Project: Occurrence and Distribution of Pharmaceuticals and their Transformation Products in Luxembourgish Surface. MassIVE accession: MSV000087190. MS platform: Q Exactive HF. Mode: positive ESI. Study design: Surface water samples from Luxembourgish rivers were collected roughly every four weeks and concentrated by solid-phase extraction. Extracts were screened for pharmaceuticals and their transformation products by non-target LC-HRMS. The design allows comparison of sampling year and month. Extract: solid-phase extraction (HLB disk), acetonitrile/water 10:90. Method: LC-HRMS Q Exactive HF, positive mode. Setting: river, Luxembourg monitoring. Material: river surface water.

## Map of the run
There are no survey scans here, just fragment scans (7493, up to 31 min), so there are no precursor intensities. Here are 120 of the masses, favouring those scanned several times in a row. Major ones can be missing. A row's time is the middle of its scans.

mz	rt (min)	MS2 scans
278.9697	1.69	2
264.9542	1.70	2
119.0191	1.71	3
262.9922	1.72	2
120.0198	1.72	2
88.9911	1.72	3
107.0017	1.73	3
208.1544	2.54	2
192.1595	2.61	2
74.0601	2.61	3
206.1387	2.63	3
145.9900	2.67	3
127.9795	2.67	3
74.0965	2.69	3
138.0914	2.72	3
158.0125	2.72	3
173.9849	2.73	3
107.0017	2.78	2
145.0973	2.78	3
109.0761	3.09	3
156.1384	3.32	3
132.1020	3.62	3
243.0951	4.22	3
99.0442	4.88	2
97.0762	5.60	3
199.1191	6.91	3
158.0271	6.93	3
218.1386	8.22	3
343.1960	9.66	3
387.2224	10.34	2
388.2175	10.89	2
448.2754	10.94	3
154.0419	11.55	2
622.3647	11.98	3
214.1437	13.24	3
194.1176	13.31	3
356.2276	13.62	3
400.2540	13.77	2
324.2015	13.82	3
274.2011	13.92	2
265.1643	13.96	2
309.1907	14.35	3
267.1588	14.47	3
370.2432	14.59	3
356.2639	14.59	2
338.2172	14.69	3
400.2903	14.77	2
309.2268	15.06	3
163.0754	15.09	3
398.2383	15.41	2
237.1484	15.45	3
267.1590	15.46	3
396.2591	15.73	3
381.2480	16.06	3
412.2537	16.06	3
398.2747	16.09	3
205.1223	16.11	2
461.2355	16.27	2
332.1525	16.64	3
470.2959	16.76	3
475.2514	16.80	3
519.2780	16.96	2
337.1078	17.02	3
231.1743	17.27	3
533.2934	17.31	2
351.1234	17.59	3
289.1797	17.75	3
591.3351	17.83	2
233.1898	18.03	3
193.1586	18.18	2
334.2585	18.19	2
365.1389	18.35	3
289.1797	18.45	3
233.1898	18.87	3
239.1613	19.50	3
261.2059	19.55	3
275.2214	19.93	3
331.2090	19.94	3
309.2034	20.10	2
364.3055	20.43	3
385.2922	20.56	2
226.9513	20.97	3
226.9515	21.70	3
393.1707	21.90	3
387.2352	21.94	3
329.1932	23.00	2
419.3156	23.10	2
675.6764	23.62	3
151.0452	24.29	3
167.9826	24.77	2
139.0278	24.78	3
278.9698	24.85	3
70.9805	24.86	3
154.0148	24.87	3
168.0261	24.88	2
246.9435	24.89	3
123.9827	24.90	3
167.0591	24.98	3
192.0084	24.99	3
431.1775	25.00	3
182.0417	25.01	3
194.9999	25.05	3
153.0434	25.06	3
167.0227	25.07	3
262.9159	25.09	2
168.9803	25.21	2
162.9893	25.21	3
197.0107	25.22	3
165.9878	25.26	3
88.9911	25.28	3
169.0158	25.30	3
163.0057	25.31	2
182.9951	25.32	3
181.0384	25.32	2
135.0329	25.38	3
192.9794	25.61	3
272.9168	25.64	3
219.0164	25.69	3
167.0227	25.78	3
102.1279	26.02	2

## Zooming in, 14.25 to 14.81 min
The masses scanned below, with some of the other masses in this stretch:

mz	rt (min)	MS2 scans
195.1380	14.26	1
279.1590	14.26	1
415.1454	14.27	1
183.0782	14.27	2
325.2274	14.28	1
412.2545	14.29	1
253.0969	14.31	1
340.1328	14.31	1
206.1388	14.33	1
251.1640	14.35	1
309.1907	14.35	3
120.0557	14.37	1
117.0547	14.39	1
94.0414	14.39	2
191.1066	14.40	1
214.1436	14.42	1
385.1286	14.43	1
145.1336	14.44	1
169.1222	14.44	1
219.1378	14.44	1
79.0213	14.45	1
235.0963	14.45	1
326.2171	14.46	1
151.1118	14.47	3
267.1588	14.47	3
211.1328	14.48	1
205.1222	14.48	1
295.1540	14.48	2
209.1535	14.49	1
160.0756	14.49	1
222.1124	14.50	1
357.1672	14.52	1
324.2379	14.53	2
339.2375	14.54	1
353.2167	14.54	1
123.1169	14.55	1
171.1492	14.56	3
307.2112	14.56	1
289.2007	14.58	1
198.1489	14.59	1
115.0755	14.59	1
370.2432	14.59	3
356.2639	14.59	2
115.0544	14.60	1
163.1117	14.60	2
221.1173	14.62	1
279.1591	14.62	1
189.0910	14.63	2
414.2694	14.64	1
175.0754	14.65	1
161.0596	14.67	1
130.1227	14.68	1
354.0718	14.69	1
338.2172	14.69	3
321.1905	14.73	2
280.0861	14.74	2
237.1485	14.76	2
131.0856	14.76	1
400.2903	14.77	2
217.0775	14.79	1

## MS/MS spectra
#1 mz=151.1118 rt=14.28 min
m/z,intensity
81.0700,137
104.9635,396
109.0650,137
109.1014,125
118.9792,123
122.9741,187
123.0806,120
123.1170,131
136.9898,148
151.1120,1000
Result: Best ion formula, uncertain: C10H15O+. Confidence 0.56.
Fragment ions:
m/z 81.0700 C6H9+ (loss of C4H6O)
m/z 109.0650 C7H9O+ (loss of C3H6)
m/z 109.1014 C8H13+ (loss of C2H2O)
m/z 123.0806 C8H11O+ (loss of C2H4)
m/z 123.1170 C9H15+ (loss of CO)
m/z 151.1120 C10H15O+ precursor

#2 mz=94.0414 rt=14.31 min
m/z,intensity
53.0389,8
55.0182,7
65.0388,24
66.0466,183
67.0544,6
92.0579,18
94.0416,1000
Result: Precursor loses CO to 66.0466. Low-mass fragments fit 65.0388 C5H5+.

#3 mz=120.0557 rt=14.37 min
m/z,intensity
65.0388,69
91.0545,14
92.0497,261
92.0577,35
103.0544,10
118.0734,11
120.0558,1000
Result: The ion is C6H6N3+.

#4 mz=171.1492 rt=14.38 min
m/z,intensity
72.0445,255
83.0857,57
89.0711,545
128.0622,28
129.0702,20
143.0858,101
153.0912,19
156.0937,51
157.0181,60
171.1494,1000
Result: Tentatively 3-Cyclohexyl-1,1-dimethylurea, CN(C)C(=O)NC1CCCCC1 or a related isomer (C9H18N2O, [M+H]+). Confidence 0.51.
Fragment ions:
m/z 72.0445 C3H6NO+ (loss of C6H13N)
m/z 83.0857 C6H11+ (loss of C3H8N2O)
m/z 89.0711 C3H9N2O+ (loss of C6H10)
m/z 171.1494 C9H19N2O+ precursor
Possible structures for C9H18N2O [M+H]+ (probability):
3-Cyclohexyl-1,1-dimethylurea, CN(C)C(=O)NC1CCCCC1, p=32%
none of these, p=68%

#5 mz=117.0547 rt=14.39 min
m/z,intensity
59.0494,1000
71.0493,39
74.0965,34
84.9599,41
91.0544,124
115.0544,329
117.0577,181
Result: Ion C5H9O3+, likely [M+H]+ of C5H8O3; structure open. Confidence 0.86.
Fragment ions:
m/z 59.0494 C3H7O+ (loss of C2H2O2)

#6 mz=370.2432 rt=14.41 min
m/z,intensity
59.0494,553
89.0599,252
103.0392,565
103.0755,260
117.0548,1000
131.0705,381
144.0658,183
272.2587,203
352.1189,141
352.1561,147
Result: Tentative formulas, best first: C16H36NO8+ 0.31. Low-mass fragments fit 144.0658 C6H10NO3+, 131.0705 C6H11O3+, 117.0548 C5H9O3+, 103.0755 C5H11O2+, 103.0392 C4H7O3+, 89.0599 C4H9O2+, 59.0494 C3H7O+.

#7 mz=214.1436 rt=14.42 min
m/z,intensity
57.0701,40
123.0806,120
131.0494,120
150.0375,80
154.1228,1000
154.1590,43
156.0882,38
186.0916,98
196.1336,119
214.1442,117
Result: Ion C11H20NO3+, likely [M+H]+ of C11H19NO3; structure open. Confidence 0.83.
Fragment ions:
m/z 57.0701 C4H9+ (loss of C7H11NO3)
m/z 123.0806 C8H11O+ (loss of C3H9NO2)
m/z 154.1228 C9H16NO+ (loss of C2H4O2)
m/z 196.1336 C11H18NO2+ (loss of H2O)
m/z 214.1442 C11H20NO3+ precursor

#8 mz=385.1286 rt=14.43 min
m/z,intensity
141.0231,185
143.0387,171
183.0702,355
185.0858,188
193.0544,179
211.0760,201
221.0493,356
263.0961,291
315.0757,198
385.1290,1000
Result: Ion C14H21N6O5S+, likely [M+H]+ of C14H20N6O5S; structure open. Confidence 0.89.
Fragment ions:
m/z 141.0231 C4H5N4S+
m/z 143.0387 C4H7N4S+
m/z 183.0702 C7H11N4S+
m/z 185.0858 C7H13N4S+
m/z 193.0544 C8H9N4S+ (loss of C6H12N2O5)
m/z 221.0493 C9H9N4OS+ (loss of C5H12N2O4)
m/z 315.0757 C11H15N4O5S+ (loss of C3H6N2)
m/z 385.1290 C14H21N6O5S+ precursor
Possible structures for C14H20N6O5S [M+H]+ (probability):
CCCSc1nc(N)c2nnn(C3CC(OCC(=O)O)C(O)C3O)c2n1 (in silico), p=18%
none of these, p=82%

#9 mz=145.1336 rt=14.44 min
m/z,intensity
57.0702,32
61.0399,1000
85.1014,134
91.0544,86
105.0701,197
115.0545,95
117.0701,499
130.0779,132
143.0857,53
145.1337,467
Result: Ion C7H17N2O+, likely [M+H]+ of C7H16N2O; structure open. Confidence 0.99.
Fragment ions:
m/z 85.1014 C6H13+ (loss of CH4N2O)
m/z 145.1337 C7H17N2O+ precursor
Possible structures for C7H16N2O [M+H]+ (probability):
N-hexyl-N-methylnitrous amide, CCCCCCN(C)N=O, p=10%
none of these, p=90%

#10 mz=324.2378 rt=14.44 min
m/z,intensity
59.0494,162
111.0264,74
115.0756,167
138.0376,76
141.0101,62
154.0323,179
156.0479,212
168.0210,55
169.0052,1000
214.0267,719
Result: The ion is C15H34NO6+. This scan alone may not settle the call. Some main peaks are unassigned, so the spectrum may be mixed.

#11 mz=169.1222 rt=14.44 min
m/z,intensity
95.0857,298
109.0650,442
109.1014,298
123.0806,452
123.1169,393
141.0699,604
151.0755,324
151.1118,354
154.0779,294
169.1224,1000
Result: Ion C10H17O2+, likely [M+H]+ of C10H16O2; structure open. Confidence 0.91.
Fragment ions:
m/z 95.0857 C7H11+ (loss of C3H6O2)
m/z 109.0650 C7H9O+ (loss of C3H8O)
m/z 109.1014 C8H13+ (loss of C2H4O2)
m/z 123.0806 C8H11O+ (loss of C2H6O)
m/z 123.1169 C9H15+ (loss of CH2O2)
m/z 151.1118 C10H15O+ (loss of H2O)
m/z 169.1224 C10H17O2+ precursor
Possible structures for C10H16O2 [M+H]+ (probability):
Geranic acid, CC(C)=CCCC(C)=CC(=O)O, p=8%
jasmolactone, CC=CCCC1CCCC(=O)O1, p=8%
UNII-X12NB2ST6R, CCC=CCCC1CCC(=O)O1, p=5%
1,2-campholide, CC12CCC(CC(=O)O1)C2(C)C, p=5%
none of these, p=74%

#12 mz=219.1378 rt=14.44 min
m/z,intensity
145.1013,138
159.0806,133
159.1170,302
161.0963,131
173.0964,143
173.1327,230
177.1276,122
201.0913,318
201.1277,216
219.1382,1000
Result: The ion is C14H19O2+. Confidence 1.00.
Fragment ions:
m/z 145.1013 C11H13+ (loss of C3H6O2)
m/z 159.0806 C11H11O+ (loss of C3H8O)
m/z 159.1170 C12H15+ (loss of C2H4O2)
m/z 161.0963 C11H13O+ (loss of C3H6O)
m/z 173.0964 C12H13O+ (loss of C2H6O)
m/z 173.1327 C13H17+ (loss of CH2O2)
m/z 177.1276 C12H17O+ (loss of C2H2O)
m/z 201.1277 C14H17O+ (loss of H2O)
m/z 219.1382 C14H19O2+ precursor

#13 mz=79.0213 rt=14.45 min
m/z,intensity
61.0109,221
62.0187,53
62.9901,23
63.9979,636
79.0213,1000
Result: [M+H]+ of C2H6OS: Dimethyl sulfoxide, C[S+](C)[O-]. Confidence 0.90.
Fragment ions:
m/z 61.0109 C2H5S+ (loss of H2O)
m/z 79.0213 C2H7OS+ precursor
Possible structures for C2H6OS [M+H]+ (probability):
Dimethyl sulfoxide, C[S+](C)[O-], p=90%
none of these, p=10%

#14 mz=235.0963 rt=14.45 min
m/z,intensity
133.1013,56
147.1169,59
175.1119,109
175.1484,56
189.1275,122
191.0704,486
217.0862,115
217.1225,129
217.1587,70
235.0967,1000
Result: The ion is C13H15O4+. Confidence 1.00.
Fragment ions:
m/z 133.1013 C10H13+ (loss of C3H2O4)
m/z 147.1169 C11H15+ (loss of C2O4)
m/z 191.0704 C11H11O3+ (loss of C2H4O)
m/z 217.0862 C13H13O3+ (loss of H2O)
m/z 235.0967 C13H15O4+ precursor

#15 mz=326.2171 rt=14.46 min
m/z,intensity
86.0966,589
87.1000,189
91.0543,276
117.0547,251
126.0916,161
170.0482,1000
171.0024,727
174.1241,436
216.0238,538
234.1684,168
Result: Low-mass fragments fit 126.0916 C7H12NO+, 117.0547 C5H9O3+, 91.0543 C7H7+, 86.0966 C5H12N+.

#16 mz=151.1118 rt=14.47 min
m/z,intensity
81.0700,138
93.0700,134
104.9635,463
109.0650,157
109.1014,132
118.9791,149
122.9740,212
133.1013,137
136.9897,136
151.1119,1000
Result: Best ion formula, uncertain: C10H15O+. Confidence 0.56.
Fragment ions:
m/z 81.0700 C6H9+ (loss of C4H6O)
m/z 93.0700 C7H9+ (loss of C3H6O)
m/z 109.0650 C7H9O+ (loss of C3H6)
m/z 109.1014 C8H13+ (loss of C2H2O)
m/z 133.1013 C10H13+ (loss of H2O)
m/z 151.1119 C10H15O+ precursor

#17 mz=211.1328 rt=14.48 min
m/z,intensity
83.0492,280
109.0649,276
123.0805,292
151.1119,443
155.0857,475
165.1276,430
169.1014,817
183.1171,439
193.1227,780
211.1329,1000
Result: Ion C12H19O3+, likely [M+H]+ of C12H18O3; structure open. Confidence 0.74.
Fragment ions:
m/z 83.0492 C5H7O+ (loss of C7H12O2)
m/z 109.0649 C7H9O+ (loss of C5H10O2)
m/z 123.0805 C8H11O+ (loss of C4H8O2)
m/z 151.1119 C10H15O+ (loss of C2H4O2)
m/z 165.1276 C11H17O+ (loss of CH2O2)
m/z 193.1227 C12H17O2+ (loss of H2O)
m/z 211.1329 C12H19O3+ precursor

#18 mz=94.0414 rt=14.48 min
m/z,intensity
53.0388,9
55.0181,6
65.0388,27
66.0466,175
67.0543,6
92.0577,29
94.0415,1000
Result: Precursor loses CO to 66.0466. Low-mass fragments fit 65.0388 C5H5+, 53.0388 C4H5+.

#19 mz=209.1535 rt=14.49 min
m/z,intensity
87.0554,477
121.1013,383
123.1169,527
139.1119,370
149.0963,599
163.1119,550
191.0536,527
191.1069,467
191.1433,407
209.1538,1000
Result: Ion C13H21O2+, likely [M+H]+ of C13H20O2; structure open. Confidence 0.85.
Fragment ions:
m/z 121.1013 C9H13+ (loss of C4H8O2)
m/z 123.1169 C9H15+ (loss of C4H6O2)
m/z 139.1119 C9H15O+ (loss of C4H6O)
m/z 149.0963 C10H13O+ (loss of C3H8O)
m/z 163.1119 C11H15O+ (loss of C2H6O)
m/z 191.1433 C13H19O+ (loss of H2O)
m/z 209.1538 C13H21O2+ precursor
Possible structures for C13H20O2 [M+H]+ (probability):
CC(=O)C=CC12OC1(C)CCCC2(C)C, p=17%
none of these, p=83%

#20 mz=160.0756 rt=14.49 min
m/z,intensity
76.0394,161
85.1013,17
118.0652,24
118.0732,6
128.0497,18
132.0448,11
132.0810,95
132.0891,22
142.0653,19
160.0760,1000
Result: Ion C10H10NO+, likely [M+H]+ of C10H9NO; structure open.

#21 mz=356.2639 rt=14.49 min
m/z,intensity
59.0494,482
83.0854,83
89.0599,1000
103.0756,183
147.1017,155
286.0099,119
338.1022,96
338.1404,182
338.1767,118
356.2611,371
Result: Best ion formula, uncertain: C16H38NO7+. Confidence 0.51.
Fragment ions:
m/z 59.0494 C3H7O+
m/z 83.0854 C6H11+
m/z 89.0599 C4H9O2+
m/z 103.0756 C5H11O2+
m/z 147.1017 C7H15O3+
m/z 356.2611 C16H38NO7+ precursor

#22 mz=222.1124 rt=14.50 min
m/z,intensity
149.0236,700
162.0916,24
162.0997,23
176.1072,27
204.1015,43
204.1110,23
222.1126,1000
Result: The ion is C12H16NO3+. Confidence 1.00.
Fragment ions:
m/z 149.0236 C8H5O3+ (loss of C4H11N)
m/z 204.1015 C12H14NO2+ (loss of H2O)
m/z 222.1126 C12H16NO3+ precursor

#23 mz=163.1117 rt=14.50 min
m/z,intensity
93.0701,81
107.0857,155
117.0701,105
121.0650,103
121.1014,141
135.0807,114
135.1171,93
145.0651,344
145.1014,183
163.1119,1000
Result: The ion is C11H15O+. Confidence 1.00.
Fragment ions:
m/z 93.0701 C7H9+ (loss of C4H6O)
m/z 107.0857 C8H11+ (loss of C3H4O)
m/z 117.0701 C9H9+ (loss of C2H6O)
m/z 121.0650 C8H9O+ (loss of C3H6)
m/z 121.1014 C9H13+ (loss of C2H2O)
m/z 135.0807 C9H11O+ (loss of C2H4)
m/z 135.1171 C10H15+ (loss of CO)
m/z 145.1014 C11H13+ (loss of H2O)
m/z 163.1119 C11H15O+ precursor

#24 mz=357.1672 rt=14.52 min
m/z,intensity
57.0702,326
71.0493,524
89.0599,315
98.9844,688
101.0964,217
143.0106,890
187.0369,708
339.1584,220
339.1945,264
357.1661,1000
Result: The ion is C19H26NaO5+. This ion alone may not settle the call. Confidence 0.95.
Fragment ions:
m/z 57.0702 C4H9+
m/z 71.0493 C4H7O+
m/z 101.0964 C6H13O+
m/z 143.0106 C7H4NaO2+
m/z 187.0369 C9H8NaO3+ (loss of C10H18O2)
m/z 339.1584 C19H24NaO4+ (loss of H2O)
m/z 357.1661 C19H26NaO5+ precursor

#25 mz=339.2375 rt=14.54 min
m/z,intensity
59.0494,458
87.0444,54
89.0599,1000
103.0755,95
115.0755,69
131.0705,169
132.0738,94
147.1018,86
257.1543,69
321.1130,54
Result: Ion C16H35O7+, likely [M+H]+ of C16H34O7; structure open. Confidence 0.87. Likely class: Organooxygen compounds.
Fragment ions:
m/z 59.0494 C3H7O+
m/z 87.0444 C4H7O2+
m/z 89.0599 C4H9O2+
m/z 103.0755 C5H11O2+
m/z 115.0755 C6H11O2+
m/z 131.0705 C6H11O3+
m/z 147.1018 C7H15O3+ (loss of C9H20O4)

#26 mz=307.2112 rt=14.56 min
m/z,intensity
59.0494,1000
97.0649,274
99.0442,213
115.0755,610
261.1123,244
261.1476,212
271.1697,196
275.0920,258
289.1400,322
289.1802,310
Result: Best ion formula, uncertain: C15H31O6+. Confidence 0.76.
Fragment ions:
m/z 59.0494 C3H7O+
m/z 97.0649 C6H9O+
m/z 99.0442 C5H7O2+
m/z 115.0755 C6H11O2+ (loss of C9H20O4)

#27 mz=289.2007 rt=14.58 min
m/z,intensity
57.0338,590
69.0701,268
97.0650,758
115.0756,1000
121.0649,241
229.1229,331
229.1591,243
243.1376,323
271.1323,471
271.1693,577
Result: Best ion formula, uncertain: C15H29O5+. This ion alone may not settle the call. Confidence 0.75.
Fragment ions:
m/z 57.0338 C3H5O+
m/z 69.0701 C5H9+
m/z 97.0650 C6H9O+ (loss of C9H20O4)
m/z 115.0756 C6H11O2+ (loss of C9H18O3)
m/z 121.0649 C8H9O+

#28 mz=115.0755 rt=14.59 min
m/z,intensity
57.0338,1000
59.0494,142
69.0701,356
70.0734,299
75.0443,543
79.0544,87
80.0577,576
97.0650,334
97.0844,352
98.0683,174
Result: Ion C6H11O2+, likely [M+H]+ of C6H10O2; structure open. Confidence 0.74.
Fragment ions:
m/z 57.0338 C3H5O+ (loss of C3H6O)
m/z 59.0494 C3H7O+ (loss of C3H4O)
m/z 69.0701 C5H9+ (loss of CH2O2)
m/z 75.0443 C3H7O2+ (loss of C3H4)
m/z 79.0544 C6H7+ (loss of 2 H2O)
m/z 97.0650 C6H9O+ (loss of H2O)

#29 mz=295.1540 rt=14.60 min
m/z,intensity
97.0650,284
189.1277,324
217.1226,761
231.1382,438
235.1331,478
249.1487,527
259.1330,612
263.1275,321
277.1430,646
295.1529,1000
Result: Ion C16H23O5+, likely [M+H]+ of C16H22O5; structure open. Confidence 0.79.
Fragment ions:
m/z 97.0650 C6H9O+ (loss of C10H14O4)
m/z 189.1277 C13H17O+ (loss of C3H6O4)
m/z 217.1226 C14H17O2+ (loss of C2H6O3)
m/z 231.1382 C15H19O2+ (loss of CH2O2 + H2O)
m/z 235.1331 C14H19O3+ (loss of C2H4O2)
m/z 249.1487 C15H21O3+ (loss of CH2O2)
m/z 259.1330 C16H19O3+ (loss of 2 H2O)
m/z 263.1275 C15H19O4+ (loss of CH4O)
m/z 277.1430 C16H21O4+ (loss of H2O)
m/z 295.1529 C16H23O5+ precursor
Possible structures for C16H22O5 [M+H]+ (probability):
CC1=C(C=O)OC2OC3(C)CCC4C(C)CCC1C24OO3, p=12%
CC=C1C(=O)OC2OC3(C)CCC4C(C)CCC1C24OO3, p=3%
none of these, p=85%

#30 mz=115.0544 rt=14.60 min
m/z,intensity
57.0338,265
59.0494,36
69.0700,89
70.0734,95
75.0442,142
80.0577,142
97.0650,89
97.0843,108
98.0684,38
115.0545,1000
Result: Best ion formula, uncertain: C9H7+. May be an in-source fragment.

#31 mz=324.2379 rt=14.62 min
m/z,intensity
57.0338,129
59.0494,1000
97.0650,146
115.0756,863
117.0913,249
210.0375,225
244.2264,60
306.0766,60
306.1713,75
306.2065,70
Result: Ion C15H34NO6+, likely [M+NH4]+ of C15H30O6; structure open. Confidence 0.95.
Fragment ions:
m/z 57.0338 C3H5O+
m/z 59.0494 C3H7O+
m/z 97.0650 C6H9O+
m/z 115.0756 C6H11O2+
m/z 117.0913 C6H13O2+
m/z 244.2264 C14H30NO2+ (loss of CH4O4)

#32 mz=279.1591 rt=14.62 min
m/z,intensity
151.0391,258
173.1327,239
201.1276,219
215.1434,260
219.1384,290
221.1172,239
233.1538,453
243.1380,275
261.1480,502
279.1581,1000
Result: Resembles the [M+H-H2O]+ spectrum of artemisinin (CC1CCC2C(C)C(=O)OC3OC4(C)CCC1C32OO4, m/z 265.1434); the precursor differs by +CH2. 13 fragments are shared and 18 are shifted. That gives C16H23O4+. The scaffold is a hypothesis.
Fragment ions:
m/z 173.1327 C13H17+ (loss of C3H6O4)
m/z 201.1276 C14H17O+ (loss of C2H6O3)
m/z 215.1434 C15H19O+ (loss of CH2O2 + H2O)
m/z 219.1384 C14H19O2+ (loss of C2H4O2)
m/z 221.1172 C13H17O3+ (loss of C3H6O)
m/z 233.1538 C15H21O2+ (loss of CH2O2)
m/z 243.1380 C16H19O2+ (loss of 2 H2O)
m/z 261.1480 C16H21O3+ (loss of H2O)
m/z 279.1581 C16H23O4+ precursor

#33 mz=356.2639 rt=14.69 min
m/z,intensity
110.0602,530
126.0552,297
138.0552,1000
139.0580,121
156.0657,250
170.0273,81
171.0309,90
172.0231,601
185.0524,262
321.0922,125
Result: The ion is C16H38NO7+. Confidence 0.96. Likely class: Organooxygen compounds. This scan alone may not settle the call.
Fragment ions:
m/z 156.0657 C7H10NO3+

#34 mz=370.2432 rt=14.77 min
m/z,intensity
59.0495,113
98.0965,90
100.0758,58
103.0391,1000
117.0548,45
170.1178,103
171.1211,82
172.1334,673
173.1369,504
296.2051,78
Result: Best ion formula, uncertain: C16H36NO8+. This scan alone may not settle the call. Confidence 0.84.
Fragment ions:
m/z 59.0495 C3H7O+
m/z 103.0391 C4H7O3+
m/z 117.0548 C5H9O3+
m/z 170.1178 C9H16NO2+
m/z 172.1334 C9H18NO2+

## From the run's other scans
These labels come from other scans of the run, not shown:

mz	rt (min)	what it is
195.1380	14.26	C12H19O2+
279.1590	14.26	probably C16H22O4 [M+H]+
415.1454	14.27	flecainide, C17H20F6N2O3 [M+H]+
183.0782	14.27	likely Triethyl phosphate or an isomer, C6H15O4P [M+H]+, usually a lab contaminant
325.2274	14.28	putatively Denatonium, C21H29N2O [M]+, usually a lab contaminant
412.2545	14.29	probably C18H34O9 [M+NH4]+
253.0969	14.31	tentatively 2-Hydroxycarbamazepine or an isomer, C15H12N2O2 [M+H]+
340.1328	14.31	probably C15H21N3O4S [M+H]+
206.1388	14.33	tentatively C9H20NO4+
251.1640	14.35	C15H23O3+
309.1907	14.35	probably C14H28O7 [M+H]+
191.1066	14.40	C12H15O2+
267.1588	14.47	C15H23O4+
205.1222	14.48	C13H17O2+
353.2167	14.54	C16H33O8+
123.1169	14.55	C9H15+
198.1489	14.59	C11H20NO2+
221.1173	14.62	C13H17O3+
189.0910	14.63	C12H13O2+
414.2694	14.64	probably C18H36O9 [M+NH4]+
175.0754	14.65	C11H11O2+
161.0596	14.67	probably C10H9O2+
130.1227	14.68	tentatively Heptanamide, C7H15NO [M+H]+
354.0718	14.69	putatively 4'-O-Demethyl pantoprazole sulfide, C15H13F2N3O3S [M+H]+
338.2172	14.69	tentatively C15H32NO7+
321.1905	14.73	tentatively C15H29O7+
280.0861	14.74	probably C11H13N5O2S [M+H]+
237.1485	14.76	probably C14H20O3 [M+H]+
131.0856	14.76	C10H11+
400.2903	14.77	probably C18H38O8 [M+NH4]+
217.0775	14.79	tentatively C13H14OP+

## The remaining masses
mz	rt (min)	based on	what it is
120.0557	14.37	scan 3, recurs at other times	probably C6H6N3+ (perhaps background, or a peak's tail)
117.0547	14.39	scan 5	probably C5H8O3 [M+H]+
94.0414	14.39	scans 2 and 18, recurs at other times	no label (perhaps background, or a peak's tail)
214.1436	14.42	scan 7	probably C11H19NO3 [M+H]+
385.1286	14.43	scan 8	probably C14H20N6O5S [M+H]+
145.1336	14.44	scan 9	probably C7H16N2O [M+H]+
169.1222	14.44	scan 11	probably C10H16O2 [M+H]+
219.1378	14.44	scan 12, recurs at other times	C14H19O2+ (perhaps background, or a peak's tail)
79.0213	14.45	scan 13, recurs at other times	Dimethyl sulfoxide, C2H6OS [M+H]+, usually a lab contaminant (perhaps background, or a peak's tail)
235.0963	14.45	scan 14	C13H15O4+
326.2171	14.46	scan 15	no label
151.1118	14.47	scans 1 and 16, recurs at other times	tentatively C10H15O+ (perhaps background, or a peak's tail)
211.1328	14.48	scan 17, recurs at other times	probably C12H18O3 [M+H]+ (perhaps background, or a peak's tail)
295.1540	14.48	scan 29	probably C16H22O5 [M+H]+
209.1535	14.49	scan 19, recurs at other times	probably C13H20O2 [M+H]+ (perhaps background, or a peak's tail)
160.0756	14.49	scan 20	probably C10H9NO [M+H]+
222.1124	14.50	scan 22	C12H16NO3+
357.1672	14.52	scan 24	probably C19H26NaO5+
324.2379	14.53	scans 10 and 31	probably C15H30O6 [M+NH4]+
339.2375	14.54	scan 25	probably C16H34O7 [M+H]+
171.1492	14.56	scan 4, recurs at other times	tentatively 3-Cyclohexyl-1,1-dimethylurea or an isomer, C9H18N2O [M+H]+ (perhaps background, or a peak's tail)
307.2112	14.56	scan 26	tentatively C15H31O6+
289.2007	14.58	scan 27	tentatively C15H29O5+
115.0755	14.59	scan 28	probably C6H10O2 [M+H]+
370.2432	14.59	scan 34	tentatively C16H36NO8+
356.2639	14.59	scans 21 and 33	tentatively C16H38NO7+
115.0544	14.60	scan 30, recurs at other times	tentatively C9H7+ (perhaps background, or a peak's tail)
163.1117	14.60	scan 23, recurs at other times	C11H15O+ (perhaps background, or a peak's tail)
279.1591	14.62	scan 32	C16H23O4+